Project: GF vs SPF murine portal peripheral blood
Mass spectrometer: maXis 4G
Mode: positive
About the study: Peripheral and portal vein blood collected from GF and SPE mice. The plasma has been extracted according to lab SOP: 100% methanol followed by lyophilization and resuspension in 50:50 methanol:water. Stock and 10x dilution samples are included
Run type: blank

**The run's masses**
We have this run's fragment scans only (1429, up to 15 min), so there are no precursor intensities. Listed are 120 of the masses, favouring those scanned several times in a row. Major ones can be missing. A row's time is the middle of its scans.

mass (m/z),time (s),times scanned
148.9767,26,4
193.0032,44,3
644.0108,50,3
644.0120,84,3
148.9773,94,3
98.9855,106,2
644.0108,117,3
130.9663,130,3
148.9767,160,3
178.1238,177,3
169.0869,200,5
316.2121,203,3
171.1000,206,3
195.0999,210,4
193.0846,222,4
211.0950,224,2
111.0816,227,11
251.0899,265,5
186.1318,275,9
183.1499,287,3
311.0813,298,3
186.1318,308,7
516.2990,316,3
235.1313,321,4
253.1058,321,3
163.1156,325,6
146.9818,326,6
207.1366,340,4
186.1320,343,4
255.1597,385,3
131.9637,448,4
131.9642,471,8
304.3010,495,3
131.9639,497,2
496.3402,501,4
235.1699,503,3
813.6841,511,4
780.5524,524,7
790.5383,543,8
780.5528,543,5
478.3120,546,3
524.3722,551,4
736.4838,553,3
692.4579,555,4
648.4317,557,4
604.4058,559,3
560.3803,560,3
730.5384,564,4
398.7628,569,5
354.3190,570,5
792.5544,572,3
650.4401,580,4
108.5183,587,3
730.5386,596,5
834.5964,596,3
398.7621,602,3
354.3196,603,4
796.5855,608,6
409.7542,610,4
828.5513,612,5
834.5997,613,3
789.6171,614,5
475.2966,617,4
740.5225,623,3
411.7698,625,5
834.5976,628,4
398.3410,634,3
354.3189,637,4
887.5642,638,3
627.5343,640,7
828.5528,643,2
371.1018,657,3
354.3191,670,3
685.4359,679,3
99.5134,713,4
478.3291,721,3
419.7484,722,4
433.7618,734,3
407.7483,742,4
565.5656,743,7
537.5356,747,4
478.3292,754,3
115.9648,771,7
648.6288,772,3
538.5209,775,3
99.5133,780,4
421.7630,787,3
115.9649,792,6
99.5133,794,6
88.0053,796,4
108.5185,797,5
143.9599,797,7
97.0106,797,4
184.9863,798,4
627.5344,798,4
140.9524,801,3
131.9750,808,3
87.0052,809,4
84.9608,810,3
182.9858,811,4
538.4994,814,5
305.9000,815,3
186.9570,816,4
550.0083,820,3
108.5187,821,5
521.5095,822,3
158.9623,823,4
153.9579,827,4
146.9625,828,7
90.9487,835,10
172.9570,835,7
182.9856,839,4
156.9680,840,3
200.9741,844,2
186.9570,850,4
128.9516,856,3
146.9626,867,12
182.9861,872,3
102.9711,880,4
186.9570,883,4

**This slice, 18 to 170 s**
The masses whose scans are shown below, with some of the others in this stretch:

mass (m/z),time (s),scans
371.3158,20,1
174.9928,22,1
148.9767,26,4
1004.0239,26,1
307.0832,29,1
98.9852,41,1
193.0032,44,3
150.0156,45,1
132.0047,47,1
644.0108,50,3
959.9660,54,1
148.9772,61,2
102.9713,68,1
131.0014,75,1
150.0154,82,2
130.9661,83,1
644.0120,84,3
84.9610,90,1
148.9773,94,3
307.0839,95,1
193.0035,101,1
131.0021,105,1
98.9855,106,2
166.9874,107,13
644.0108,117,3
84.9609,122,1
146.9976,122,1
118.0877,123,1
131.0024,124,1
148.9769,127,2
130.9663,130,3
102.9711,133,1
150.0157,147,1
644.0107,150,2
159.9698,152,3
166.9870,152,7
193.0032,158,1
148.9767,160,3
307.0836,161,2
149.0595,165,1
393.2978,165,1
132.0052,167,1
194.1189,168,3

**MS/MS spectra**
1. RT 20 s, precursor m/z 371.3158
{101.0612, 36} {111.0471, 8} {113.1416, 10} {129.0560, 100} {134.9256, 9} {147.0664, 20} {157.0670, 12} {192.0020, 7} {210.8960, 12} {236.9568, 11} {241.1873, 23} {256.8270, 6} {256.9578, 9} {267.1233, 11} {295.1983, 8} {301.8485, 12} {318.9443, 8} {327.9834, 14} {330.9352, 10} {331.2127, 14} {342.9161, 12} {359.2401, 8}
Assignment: Ion formula C22H43O4+; adduct and structure open. Confidence 0.96.
Peak assignments:
- 101.0612 C5H9O2+
- 129.0560 C6H9O3+
- 147.0664 C6H11O4+

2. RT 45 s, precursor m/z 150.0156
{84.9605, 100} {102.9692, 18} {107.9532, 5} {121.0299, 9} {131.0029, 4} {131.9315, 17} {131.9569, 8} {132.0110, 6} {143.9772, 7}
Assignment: Likely inorganic or metal-containing ion. Confidence 0.80.

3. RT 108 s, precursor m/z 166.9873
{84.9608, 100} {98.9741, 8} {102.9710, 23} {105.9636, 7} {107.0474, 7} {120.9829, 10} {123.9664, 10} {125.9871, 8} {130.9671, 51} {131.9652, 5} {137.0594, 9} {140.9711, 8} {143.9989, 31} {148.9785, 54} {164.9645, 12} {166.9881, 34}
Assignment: Likely inorganic or metal-containing ion. Confidence 0.80.

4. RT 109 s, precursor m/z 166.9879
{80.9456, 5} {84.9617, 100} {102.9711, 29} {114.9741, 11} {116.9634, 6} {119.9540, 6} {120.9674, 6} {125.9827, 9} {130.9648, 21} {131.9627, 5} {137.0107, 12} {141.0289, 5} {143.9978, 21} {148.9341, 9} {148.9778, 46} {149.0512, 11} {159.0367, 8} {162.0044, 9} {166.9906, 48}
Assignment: Likely inorganic or metal-containing ion. Confidence 0.80.

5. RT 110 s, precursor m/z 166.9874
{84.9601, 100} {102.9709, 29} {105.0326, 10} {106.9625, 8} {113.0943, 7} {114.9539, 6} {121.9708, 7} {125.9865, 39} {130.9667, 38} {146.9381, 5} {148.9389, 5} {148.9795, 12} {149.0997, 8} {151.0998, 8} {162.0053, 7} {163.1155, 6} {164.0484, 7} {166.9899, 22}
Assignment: Likely inorganic or metal-containing ion. Confidence 0.80.

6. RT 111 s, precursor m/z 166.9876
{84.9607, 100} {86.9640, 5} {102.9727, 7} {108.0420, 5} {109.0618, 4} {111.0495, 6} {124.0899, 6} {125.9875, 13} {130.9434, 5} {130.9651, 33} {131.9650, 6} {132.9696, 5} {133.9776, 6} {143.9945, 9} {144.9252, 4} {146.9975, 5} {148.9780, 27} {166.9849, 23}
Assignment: Likely inorganic or metal-containing ion. Confidence 0.80.

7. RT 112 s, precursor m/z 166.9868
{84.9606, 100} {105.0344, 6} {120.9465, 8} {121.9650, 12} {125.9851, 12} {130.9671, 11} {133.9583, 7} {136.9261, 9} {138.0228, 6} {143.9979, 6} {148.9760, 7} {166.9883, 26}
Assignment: Likely inorganic or metal-containing ion. Confidence 0.80.

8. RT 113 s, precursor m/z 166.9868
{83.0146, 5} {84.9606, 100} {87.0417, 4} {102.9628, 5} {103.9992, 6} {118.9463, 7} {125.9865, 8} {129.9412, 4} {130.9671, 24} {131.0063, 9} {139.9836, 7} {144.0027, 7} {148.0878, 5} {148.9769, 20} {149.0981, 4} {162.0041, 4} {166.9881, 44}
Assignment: Likely inorganic or metal-containing ion. Confidence 0.80.

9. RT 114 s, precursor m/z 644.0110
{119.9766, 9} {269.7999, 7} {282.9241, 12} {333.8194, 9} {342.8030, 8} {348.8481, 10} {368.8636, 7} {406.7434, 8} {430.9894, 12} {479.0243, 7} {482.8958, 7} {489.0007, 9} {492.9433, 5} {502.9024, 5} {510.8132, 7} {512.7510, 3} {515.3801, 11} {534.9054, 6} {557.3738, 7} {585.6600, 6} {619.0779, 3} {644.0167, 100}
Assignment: Likely inorganic or metal-containing ion. Confidence 0.65.

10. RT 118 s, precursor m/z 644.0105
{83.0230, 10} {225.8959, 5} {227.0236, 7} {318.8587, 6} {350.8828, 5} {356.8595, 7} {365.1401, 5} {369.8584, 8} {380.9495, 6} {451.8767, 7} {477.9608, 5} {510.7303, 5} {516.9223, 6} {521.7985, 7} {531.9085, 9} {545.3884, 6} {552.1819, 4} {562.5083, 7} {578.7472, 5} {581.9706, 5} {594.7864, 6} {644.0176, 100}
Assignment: Likely inorganic or metal-containing ion. Confidence 0.65.

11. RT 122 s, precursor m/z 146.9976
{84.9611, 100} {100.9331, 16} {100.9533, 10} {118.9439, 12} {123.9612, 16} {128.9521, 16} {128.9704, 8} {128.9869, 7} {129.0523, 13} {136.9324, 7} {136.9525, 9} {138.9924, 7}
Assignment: Likely inorganic or metal-containing ion. Confidence 0.65.

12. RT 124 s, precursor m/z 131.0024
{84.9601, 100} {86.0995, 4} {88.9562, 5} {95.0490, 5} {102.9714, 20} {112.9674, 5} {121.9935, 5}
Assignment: Likely inorganic or metal-containing ion. Confidence 0.80.

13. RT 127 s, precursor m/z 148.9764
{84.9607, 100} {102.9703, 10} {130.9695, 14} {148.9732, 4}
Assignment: Reads as iron adduct ion (FeC2H7NO3+). Confidence 0.96.

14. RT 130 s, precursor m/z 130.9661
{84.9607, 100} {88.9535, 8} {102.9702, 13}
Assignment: Likely inorganic or metal-containing ion. This scan alone may not settle the call. Confidence 0.69.

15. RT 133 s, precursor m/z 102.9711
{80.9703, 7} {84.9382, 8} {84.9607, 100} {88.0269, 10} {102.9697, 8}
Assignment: Likely inorganic or metal-containing ion. This scan alone may not settle the call. Confidence 0.78.

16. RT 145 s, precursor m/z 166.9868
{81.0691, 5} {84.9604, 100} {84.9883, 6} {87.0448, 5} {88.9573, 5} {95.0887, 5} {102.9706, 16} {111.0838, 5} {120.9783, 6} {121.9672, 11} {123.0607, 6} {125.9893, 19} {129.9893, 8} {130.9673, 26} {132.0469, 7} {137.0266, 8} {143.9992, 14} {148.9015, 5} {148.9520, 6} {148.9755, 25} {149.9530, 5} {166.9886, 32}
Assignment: Likely inorganic or metal-containing ion. Confidence 0.80.

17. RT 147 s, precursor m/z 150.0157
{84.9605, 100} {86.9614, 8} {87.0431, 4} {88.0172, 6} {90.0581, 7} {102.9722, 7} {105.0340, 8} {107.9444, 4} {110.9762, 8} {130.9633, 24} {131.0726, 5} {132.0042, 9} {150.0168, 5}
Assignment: Likely inorganic or metal-containing ion. Confidence 0.80.

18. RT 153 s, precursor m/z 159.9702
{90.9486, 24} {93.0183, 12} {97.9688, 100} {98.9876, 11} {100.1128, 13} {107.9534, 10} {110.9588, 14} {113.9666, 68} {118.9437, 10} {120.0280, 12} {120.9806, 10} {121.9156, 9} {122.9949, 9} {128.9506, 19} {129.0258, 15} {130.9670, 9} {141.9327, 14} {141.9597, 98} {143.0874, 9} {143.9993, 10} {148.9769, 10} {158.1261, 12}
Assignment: Likely inorganic or metal-containing ion. Confidence 0.65.

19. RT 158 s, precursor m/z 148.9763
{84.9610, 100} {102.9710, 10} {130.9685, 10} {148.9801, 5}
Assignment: Reads as iron adduct ion (FeC2H7NO3+). Confidence 0.96.

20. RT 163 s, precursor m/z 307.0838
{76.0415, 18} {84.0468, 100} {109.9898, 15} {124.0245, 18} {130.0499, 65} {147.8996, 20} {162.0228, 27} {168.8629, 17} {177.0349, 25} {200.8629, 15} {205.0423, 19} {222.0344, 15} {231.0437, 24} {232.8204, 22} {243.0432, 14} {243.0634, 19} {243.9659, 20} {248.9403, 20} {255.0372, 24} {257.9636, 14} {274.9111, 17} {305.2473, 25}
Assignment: Formula: undetermined. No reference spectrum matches.

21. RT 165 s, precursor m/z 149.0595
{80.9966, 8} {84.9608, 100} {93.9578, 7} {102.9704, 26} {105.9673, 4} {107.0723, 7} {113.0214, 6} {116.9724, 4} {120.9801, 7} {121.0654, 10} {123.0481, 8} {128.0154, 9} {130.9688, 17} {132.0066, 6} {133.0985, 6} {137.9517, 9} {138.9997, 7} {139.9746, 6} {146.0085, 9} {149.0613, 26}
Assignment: Best ion formula, uncertain: C9H9O2+. This spectrum alone may not be enough to confirm it. Some main peaks are unassigned, so the spectrum may be mixed.

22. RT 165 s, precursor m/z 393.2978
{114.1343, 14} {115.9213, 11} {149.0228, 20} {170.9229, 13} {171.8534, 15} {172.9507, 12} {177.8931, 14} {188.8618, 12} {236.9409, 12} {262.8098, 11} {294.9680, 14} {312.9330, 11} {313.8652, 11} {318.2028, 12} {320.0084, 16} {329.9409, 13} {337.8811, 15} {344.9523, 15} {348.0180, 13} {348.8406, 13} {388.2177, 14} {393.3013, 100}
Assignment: Ion formula C22H42NaO4+; adduct and structure open. This ion alone may not settle the call. Some main peaks are unassigned, so the spectrum may be mixed.

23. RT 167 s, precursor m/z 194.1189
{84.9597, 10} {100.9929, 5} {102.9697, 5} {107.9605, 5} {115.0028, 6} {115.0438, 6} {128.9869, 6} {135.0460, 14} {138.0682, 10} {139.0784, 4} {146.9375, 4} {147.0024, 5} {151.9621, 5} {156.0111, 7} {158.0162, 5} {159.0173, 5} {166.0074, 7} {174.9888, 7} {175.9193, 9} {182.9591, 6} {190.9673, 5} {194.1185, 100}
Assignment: Best ion formula, uncertain: C11H16NO2+. This scan alone may not settle the call.

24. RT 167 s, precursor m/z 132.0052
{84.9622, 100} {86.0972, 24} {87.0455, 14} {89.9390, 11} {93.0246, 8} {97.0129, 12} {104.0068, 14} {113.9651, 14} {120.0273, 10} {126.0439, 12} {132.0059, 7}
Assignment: Formula: undetermined. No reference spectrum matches.

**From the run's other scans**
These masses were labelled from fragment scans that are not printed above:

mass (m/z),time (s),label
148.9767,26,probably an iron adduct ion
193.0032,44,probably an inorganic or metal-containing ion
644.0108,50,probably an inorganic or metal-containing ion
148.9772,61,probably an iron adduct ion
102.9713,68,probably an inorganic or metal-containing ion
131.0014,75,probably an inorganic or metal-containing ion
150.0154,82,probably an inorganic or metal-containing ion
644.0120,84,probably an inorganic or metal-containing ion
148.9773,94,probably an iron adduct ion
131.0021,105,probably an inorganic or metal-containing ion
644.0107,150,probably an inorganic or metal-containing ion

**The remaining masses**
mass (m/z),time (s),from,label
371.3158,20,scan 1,C22H43O4+
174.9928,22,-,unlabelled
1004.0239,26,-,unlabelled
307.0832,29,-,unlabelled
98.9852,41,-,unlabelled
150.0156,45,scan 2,probably an inorganic or metal-containing ion
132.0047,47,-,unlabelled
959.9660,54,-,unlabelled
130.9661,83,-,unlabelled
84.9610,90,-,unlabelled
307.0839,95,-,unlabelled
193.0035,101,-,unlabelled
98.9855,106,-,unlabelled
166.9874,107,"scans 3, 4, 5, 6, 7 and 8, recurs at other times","probably an inorganic or metal-containing ion (perhaps background, or a peak's tail)"
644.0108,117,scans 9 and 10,probably an inorganic or metal-containing ion
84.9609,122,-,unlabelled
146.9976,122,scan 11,probably an inorganic or metal-containing ion
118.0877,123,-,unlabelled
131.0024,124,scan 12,probably an inorganic or metal-containing ion
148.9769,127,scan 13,probably an iron adduct ion
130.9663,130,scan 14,probably an inorganic or metal-containing ion
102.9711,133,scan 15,probably an inorganic or metal-containing ion
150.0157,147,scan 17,probably an inorganic or metal-containing ion
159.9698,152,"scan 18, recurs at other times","probably an inorganic or metal-containing ion (perhaps background, or a peak's tail)"
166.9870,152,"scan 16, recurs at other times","probably an inorganic or metal-containing ion (perhaps background, or a peak's tail)"
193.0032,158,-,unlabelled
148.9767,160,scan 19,probably an iron adduct ion
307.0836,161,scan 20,unlabelled
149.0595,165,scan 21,tentatively C9H9O2+ (the spectrum may be mixed)
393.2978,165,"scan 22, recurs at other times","probably C22H42NaO4+ (the spectrum may be mixed) (perhaps background, or a peak's tail)"
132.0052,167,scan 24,unlabelled
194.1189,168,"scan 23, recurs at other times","tentatively C11H16NO2+ (perhaps background, or a peak's tail)"